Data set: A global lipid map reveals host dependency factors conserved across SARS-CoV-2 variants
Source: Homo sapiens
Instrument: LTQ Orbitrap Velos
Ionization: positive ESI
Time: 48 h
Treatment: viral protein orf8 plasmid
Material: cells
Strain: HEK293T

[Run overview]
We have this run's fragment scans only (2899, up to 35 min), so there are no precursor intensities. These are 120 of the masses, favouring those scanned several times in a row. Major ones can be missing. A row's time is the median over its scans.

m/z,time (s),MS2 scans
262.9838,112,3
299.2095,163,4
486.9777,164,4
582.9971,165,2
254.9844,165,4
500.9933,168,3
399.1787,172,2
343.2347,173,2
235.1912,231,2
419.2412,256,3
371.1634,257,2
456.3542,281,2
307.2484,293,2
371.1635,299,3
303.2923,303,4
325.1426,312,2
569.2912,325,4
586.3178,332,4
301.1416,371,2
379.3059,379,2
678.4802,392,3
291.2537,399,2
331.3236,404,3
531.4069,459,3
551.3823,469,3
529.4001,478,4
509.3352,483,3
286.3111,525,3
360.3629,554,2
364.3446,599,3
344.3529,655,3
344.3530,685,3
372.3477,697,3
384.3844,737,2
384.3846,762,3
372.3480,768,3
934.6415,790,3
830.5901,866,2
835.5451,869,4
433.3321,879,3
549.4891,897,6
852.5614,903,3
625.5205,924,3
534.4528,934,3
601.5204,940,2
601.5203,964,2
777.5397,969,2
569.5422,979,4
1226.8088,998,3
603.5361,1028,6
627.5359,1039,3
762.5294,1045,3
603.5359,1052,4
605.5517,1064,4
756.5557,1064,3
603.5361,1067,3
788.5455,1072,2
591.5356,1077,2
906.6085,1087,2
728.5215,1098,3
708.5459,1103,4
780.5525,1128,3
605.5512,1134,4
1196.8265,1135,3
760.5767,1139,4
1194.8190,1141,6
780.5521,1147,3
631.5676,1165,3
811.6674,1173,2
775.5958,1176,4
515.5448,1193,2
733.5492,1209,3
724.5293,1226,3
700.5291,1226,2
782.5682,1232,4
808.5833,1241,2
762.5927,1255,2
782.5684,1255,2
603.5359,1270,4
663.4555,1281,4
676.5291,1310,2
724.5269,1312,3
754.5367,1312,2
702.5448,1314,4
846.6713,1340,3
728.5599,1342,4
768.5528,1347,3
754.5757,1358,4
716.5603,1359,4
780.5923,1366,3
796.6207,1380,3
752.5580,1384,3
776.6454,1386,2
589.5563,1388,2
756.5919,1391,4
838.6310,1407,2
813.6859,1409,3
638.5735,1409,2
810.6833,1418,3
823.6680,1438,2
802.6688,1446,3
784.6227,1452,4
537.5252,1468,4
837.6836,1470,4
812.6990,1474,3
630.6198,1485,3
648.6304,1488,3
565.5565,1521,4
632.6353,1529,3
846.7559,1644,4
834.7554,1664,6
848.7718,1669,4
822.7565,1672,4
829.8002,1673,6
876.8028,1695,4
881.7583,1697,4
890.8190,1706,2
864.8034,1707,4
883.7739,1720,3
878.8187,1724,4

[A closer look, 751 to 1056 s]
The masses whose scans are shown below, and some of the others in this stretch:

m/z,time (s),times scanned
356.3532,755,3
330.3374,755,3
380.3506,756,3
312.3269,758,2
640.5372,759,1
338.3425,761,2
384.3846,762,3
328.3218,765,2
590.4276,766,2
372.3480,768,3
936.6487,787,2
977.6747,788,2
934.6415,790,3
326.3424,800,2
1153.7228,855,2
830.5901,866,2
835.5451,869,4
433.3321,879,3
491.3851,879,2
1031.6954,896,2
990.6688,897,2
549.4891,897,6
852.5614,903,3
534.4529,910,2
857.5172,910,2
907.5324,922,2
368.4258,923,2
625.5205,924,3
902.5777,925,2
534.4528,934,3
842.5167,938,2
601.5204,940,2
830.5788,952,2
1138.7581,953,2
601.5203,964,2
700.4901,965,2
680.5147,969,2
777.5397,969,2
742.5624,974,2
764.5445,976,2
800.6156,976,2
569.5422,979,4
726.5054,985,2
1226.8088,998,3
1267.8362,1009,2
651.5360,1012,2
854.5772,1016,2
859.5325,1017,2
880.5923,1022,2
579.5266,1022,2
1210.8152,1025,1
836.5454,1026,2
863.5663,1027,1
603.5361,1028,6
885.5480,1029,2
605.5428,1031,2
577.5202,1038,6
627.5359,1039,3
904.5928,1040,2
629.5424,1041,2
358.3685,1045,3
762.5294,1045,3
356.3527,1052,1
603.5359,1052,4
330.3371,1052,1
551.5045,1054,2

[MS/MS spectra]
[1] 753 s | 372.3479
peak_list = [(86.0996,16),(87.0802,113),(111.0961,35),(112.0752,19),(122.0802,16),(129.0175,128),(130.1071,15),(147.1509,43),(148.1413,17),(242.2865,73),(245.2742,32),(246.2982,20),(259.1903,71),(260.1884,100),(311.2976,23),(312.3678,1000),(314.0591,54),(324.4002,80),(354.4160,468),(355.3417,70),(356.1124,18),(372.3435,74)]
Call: Best ion formula, uncertain: C22H46NO3+. Some main peaks are unassigned, so the spectrum may be mixed.

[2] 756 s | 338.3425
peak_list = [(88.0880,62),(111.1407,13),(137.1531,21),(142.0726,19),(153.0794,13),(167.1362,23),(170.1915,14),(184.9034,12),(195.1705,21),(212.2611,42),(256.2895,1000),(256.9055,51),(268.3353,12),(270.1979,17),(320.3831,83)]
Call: Best ion formula, uncertain: C22H44NO+. A better scan would help confirm this. Some main peaks are unassigned, so the spectrum may be mixed.

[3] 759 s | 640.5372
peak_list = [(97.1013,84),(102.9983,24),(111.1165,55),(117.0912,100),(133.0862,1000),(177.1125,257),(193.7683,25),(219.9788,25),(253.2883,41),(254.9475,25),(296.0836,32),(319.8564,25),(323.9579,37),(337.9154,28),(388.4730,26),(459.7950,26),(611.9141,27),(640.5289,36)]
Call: Tentatively CCCCCCCCCCCCCCCCCCOCCOCCOCCOCCOCCOCCOCCOCCO or a related isomer (C34H70O9, [M+NH4]+). (p = 0.66). Likely class: Organooxygen compounds.
Peak assignments:
97.1013: C7H13+
111.1165: C8H15+
117.0912: C6H13O2+

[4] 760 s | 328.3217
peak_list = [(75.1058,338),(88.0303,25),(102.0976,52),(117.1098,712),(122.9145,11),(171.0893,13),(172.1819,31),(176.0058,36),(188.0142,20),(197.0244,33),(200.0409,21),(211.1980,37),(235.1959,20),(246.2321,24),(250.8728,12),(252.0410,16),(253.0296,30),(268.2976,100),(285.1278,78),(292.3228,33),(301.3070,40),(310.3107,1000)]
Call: The ion is C20H42NO2+.

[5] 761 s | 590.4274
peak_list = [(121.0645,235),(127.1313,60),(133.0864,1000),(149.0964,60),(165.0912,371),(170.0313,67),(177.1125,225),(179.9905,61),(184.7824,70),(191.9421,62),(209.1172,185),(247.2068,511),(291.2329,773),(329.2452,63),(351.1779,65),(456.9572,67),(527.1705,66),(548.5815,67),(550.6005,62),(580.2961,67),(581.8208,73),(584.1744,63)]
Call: Tentatively CCCCCCCCCc1ccc(OCCOCCOCCOCCOCCOCCOCCOCCO)cc1 or a related isomer (C31H56O9, [M+NH4]+). (p = 0.52).
Structure candidates for C31H56O9 [M+NH4]+, most likely first:
CCCCCCCCCc1ccc(OCCOCCOCCOCCOCCOCCOCCOCCO)cc1 (0.33)
CCC(C)CCC(CC)c1ccc(OCCOCCOCCOCCOCCOCCOCCOCCO)cc1 (0.04)
CCCCCCC(C)(C)c1ccc(OCCOCCOCCOCCOCCOCCOCCOCCO)cc1 (0.04)
CCCCC(CCCC)c1ccc(OCCOCCOCCOCCOCCOCCOCCOCCO)cc1 (0.03)
something else (0.56)
Peak assignments:
121.0645: C8H9O+
149.0964: C10H13O+
165.0912: C10H13O2+
209.1172: C12H17O3+
247.2068: C17H27O+
291.2329: C19H31O2+

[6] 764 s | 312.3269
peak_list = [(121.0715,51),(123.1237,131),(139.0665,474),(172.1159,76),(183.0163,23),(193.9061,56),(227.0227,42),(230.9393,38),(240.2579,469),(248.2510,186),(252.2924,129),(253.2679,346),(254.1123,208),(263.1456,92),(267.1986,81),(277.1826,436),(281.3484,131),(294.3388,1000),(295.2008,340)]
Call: The ion is C20H42NO+. A better scan would help confirm this. Some main peaks are unassigned, so the spectrum may be mixed.

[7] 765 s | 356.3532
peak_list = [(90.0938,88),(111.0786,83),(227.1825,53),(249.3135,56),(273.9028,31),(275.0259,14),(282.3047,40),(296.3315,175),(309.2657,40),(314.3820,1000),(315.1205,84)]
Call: Best ion formula, uncertain: C22H46NO2+.

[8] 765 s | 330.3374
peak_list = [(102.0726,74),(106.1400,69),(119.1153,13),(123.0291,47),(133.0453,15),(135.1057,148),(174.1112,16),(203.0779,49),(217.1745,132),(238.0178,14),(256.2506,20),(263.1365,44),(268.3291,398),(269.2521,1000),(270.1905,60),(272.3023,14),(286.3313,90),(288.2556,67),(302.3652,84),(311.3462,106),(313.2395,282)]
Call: The ion is C20H44NO2+. Some main peaks are unassigned, so the spectrum may be mixed.

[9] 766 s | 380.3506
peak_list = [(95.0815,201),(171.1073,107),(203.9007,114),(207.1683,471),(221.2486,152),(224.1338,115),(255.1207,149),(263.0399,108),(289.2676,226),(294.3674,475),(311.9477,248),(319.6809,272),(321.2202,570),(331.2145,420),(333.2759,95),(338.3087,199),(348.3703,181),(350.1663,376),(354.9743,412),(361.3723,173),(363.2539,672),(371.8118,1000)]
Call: Best ion formula, uncertain: C22H47NNaO2+. This ion alone may not settle the call. Some main peaks are unassigned, so the spectrum may be mixed.

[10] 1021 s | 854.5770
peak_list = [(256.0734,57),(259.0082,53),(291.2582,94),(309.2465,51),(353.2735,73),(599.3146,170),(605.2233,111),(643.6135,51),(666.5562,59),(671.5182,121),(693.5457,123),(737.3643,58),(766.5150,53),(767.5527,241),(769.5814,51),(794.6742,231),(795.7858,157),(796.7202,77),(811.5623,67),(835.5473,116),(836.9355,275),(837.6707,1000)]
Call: Best ion formula, uncertain: C43H85NO13P+. Some main peaks are unassigned, so the spectrum may be mixed.

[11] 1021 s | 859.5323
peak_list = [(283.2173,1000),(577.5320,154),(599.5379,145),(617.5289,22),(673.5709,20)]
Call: A weak lead: PI 34:1, C43H81O13P, [M+Na]+. This ion alone may not settle the call. (p = 0.66).
Peak assignments:
599.5379: C38H72NaO3+

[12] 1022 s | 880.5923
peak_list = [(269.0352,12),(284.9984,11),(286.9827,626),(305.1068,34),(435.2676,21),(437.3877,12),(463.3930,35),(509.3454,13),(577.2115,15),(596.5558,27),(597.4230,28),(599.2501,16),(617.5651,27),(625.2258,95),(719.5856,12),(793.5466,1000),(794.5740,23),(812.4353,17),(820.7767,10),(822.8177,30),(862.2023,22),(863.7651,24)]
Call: Best ion formula, uncertain: C45H87NO13P+.

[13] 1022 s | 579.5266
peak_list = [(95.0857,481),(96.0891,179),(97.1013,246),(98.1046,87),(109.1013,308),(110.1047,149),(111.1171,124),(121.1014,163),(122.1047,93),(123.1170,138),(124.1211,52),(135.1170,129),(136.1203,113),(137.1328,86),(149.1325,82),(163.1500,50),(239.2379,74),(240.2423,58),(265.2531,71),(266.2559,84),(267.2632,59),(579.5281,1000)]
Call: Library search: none. Candidate ion formulas, none certain: C39H67N2O+, score 0.09. By mass alone: 149.1325 C11H17+, 137.1328 C10H17+, 135.1170 C10H15+, 123.1170 C9H15+, 121.1014 C9H13+, 111.1171 C8H15+, 109.1013 C8H13+, 97.1013 C7H13+, 95.0857 C7H11+.

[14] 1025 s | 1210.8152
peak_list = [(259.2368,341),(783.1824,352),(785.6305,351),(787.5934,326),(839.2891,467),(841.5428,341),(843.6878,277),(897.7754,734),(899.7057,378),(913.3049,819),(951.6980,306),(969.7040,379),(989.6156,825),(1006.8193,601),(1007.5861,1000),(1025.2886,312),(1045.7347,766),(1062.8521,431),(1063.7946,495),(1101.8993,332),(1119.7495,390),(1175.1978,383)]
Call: Best ion formula, uncertain: C61H109N11NaO12+. A better scan would help confirm this. (p = 0.69).
Structure candidates for C61H109N11O12 [M+Na]+, most likely first:
Cyclosporin B, CC=CCC(C)C(O)C1C(=O)NC(C)C(=O)N(C)CC(=O)N(C)C(CC(C)C)C(=O)NC(C(C)C)C(=O)N(C)C(CC(C)C)C(=O)NC(C)C(=O)NC(C)C(=O)N(C)C(CC(C)C)C(=O)N(C)C(CC(C)C)C(=O)N(C)C(C(C)C)C(=O)N1C (0.09)
Cyclosporin E, CC=CCC(C)C(O)C1C(=O)NC(CC)C(=O)N(C)CC(=O)N(C)C(CC(C)C)C(=O)NC(C(C)C)C(=O)N(C)C(CC(C)C)C(=O)NC(C)C(=O)NC(C)C(=O)N(C)C(CC(C)C)C(=O)N(C)C(CC(C)C)C(=O)NC(C(C)C)C(=O)N1C (0.05)
cyclosporin A metabolite M21, CC=CCC(C)C(O)C1C(=O)NC(CC)C(=O)N(C)CC(=O)NC(CC(C)C)C(=O)NC(C(C)C)C(=O)N(C)C(CC(C)C)C(=O)NC(C)C(=O)NC(C)C(=O)N(C)C(CC(C)C)C(=O)N(C)C(CC(C)C)C(=O)N(C)C(C(C)C)C(=O)N1C (0.04)
something else (0.82)
Peak assignments:
259.2368: C10H27N8+

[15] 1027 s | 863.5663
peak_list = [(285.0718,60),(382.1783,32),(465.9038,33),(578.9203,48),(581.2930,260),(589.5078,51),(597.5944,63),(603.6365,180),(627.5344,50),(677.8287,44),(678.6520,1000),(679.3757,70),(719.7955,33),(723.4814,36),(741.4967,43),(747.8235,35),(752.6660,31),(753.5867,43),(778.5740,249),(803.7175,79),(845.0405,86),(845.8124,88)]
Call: Best ion formula, uncertain: C45H84O13P+. This ion alone may not settle the call. Some main peaks are unassigned, so the spectrum may be mixed.

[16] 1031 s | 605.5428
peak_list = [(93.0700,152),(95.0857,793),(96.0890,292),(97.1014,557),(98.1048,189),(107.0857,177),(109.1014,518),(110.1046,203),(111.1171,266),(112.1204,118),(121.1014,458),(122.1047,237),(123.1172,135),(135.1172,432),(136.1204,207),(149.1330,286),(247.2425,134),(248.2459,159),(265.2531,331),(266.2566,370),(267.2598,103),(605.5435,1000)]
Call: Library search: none. No confident formula. By mass alone: 149.1330 C11H17+, 135.1172 C10H15+, 123.1172 C9H15+, 121.1014 C9H13+, 111.1171 C8H15+, 109.1014 C8H13+, 107.0857 C8H11+, 97.1014 C7H13+, 95.0857 C7H11+, 93.0700 C7H9+.

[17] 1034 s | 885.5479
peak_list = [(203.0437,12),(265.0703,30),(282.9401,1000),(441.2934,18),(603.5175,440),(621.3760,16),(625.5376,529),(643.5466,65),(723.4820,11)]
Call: Best ion formula, uncertain: C45H83NaO13P+. A better scan would help confirm this. Some main peaks are unassigned, so the spectrum may be mixed.

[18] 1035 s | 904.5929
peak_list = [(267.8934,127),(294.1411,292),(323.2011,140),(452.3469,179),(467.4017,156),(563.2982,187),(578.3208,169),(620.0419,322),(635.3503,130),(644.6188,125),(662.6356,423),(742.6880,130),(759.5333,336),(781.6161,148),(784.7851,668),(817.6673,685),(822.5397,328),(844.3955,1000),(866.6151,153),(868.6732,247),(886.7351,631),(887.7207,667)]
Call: Best ion formula, uncertain: C47H87NO13P+. Some main peaks are unassigned, so the spectrum may be mixed.

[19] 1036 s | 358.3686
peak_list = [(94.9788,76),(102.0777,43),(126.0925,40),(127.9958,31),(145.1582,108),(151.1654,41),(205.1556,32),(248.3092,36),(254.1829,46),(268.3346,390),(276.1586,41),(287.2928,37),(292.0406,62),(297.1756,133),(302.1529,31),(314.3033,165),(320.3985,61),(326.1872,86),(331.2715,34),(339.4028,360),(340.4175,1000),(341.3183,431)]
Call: Best ion formula, uncertain: C22H48NO2+. Some main peaks are unassigned, so the spectrum may be mixed.

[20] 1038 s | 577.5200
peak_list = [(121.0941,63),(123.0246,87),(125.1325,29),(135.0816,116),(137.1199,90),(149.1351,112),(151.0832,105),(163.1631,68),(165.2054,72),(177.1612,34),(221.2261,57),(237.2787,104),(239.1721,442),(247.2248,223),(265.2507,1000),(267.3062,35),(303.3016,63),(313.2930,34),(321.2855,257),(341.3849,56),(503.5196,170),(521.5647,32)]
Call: Best ion formula, uncertain: C37H69O4+.

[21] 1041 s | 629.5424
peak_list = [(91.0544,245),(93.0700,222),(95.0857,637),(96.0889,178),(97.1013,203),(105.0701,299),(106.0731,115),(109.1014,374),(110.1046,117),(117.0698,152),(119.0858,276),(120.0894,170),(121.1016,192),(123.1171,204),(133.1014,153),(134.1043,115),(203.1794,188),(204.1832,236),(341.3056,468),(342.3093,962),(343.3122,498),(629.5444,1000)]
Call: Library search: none. No confident formula. By mass alone: 133.1014 C10H13+, 123.1171 C9H15+, 121.1016 C9H13+, 119.0858 C9H11+, 117.0698 C9H9+, 109.1014 C8H13+, 105.0701 C8H9+, 97.1013 C7H13+, 95.0857 C7H11+, 93.0700 C7H9+, 91.0544 C7H7+. Possible markers: 91.0544 (benzyl or tropylium).

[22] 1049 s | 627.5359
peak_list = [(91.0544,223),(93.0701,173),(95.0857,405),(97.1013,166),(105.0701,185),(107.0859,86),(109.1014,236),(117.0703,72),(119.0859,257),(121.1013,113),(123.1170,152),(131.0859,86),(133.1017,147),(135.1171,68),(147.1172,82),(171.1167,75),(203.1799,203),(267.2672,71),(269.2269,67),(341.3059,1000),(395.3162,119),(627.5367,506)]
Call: Best ion formula, uncertain: C41H71O4+.
Peak assignments:
91.0544: C7H7+
93.0701: C7H9+
95.0857: C7H11+
97.1013: C7H13+
105.0701: C8H9+
107.0859: C8H11+
109.1014: C8H13+
117.0703: C9H9+
119.0859: C9H11+
121.1013: C9H13+
123.1170: C9H15+
131.0859: C10H11+
133.1017: C10H13+
135.1171: C10H15+
147.1172: C11H15+
171.1167: C13H15+
203.1799: C15H23+
269.2269: C20H29+
341.3059: C21H41O3+
395.3162: C24H43O4+
627.5367: C41H71O4+ (precursor)

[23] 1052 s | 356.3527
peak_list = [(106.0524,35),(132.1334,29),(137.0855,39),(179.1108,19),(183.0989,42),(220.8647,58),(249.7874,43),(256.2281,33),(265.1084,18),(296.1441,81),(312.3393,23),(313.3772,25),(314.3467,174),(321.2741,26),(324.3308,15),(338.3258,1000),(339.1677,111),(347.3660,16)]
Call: Best ion formula, uncertain: C22H46NO2+. Some main peaks are unassigned, so the spectrum may be mixed.

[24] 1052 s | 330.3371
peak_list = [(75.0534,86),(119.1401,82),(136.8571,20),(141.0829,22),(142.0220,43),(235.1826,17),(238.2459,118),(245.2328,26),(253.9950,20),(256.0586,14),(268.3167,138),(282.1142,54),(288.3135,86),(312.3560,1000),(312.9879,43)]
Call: Best ion formula, uncertain: C20H44NO2+. Some main peaks are unassigned, so the spectrum may be mixed.

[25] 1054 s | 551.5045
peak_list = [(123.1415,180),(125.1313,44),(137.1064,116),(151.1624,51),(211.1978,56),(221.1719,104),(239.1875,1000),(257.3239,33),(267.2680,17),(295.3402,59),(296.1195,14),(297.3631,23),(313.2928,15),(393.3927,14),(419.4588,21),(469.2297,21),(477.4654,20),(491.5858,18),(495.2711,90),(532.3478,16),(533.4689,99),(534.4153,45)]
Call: Best ion formula, uncertain: C35H67O4+.

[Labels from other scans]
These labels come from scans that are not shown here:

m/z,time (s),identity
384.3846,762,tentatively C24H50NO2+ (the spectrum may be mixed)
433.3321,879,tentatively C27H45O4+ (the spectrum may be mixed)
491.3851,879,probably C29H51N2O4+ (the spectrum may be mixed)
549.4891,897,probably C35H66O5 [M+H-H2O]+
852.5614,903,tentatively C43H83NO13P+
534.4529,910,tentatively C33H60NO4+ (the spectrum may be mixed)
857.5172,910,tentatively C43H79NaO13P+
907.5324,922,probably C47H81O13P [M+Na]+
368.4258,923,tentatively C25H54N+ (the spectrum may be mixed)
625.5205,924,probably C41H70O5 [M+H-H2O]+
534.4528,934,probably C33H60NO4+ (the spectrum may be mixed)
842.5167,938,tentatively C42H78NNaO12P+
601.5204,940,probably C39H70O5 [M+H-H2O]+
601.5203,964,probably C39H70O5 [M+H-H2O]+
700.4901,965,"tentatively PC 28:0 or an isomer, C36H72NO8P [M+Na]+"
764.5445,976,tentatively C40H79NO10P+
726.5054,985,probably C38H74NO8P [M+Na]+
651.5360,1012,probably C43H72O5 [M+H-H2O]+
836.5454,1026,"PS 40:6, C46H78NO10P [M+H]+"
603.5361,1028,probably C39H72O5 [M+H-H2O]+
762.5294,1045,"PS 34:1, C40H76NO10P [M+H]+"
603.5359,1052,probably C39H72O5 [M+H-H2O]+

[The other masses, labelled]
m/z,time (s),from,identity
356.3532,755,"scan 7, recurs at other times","tentatively C22H46NO2+ (perhaps background, or a peak's tail)"
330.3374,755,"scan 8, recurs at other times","probably C20H44NO2+ (the spectrum may be mixed) (perhaps background, or a peak's tail)"
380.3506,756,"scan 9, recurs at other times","tentatively C22H47NNaO2+ (the spectrum may be mixed) (perhaps background, or a peak's tail)"
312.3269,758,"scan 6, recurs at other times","probably C20H42NO+ (the spectrum may be mixed) (perhaps background, or a peak's tail)"
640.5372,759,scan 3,"tentatively CCCCCCCCCCCCCCCCCCOCCOCCOCCOCCOCCOCCOCCOCCO or an isomer, C34H70O9 [M+NH4]+, usually a lab contaminant"
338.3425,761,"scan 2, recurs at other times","tentatively C22H44NO+ (the spectrum may be mixed) (perhaps background, or a peak's tail)"
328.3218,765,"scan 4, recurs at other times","probably C20H42NO2+ (perhaps background, or a peak's tail)"
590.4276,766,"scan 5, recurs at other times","tentatively CCCCCCCCCc1ccc(OCCOCCOCCOCCOCCOCCOCCOCCO)cc1 or an isomer, C31H56O9 [M+NH4]+, usually a lab contaminant (perhaps background, or a peak's tail)"
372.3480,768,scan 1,tentatively C22H46NO3+ (the spectrum may be mixed)
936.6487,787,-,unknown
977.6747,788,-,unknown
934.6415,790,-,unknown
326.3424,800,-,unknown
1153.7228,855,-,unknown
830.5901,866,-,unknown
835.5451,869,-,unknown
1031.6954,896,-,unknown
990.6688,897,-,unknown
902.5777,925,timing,probably [M+NH4]+ of the molecule that gives 907.5324 (C47H81O13P)
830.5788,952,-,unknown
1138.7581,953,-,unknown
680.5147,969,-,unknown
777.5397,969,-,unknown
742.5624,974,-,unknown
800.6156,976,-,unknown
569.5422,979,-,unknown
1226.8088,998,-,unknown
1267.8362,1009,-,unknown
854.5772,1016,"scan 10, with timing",probably [M+NH4]+ of the molecule that gives 859.5325 (tentatively PI 34:1)
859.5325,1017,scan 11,"tentatively PI 34:1, C43H81O13P [M+Na]+"
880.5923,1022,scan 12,tentatively C45H87NO13P+
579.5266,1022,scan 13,unknown
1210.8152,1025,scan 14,tentatively C61H109N11NaO12+
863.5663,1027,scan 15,tentatively C45H84O13P+ (the spectrum may be mixed)
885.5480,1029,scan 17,tentatively C45H83NaO13P+ (the spectrum may be mixed)
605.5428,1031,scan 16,unknown
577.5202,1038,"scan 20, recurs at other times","tentatively C37H69O4+ (perhaps background, or a peak's tail)"
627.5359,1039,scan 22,tentatively C41H71O4+
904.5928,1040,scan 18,tentatively C47H87NO13P+ (the spectrum may be mixed)
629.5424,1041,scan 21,unknown
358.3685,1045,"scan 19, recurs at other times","tentatively C22H48NO2+ (the spectrum may be mixed) (perhaps background, or a peak's tail)"
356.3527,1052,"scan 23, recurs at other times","tentatively C22H46NO2+ (the spectrum may be mixed) (perhaps background, or a peak's tail)"
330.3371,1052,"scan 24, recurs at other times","tentatively C20H44NO2+ (the spectrum may be mixed) (perhaps background, or a peak's tail)"
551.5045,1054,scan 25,tentatively C35H67O4+

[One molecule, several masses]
- At 922 s, 2 masses probably come from one molecule, C47H81O13P: 907.5324 [M+Na]+ and 902.5777 [M+NH4]+.
- At 1017 s, 2 masses probably come from one molecule, tentatively PI 34:1 (C43H81O13P): 859.5325 [M+Na]+ and 854.5772 [M+NH4]+.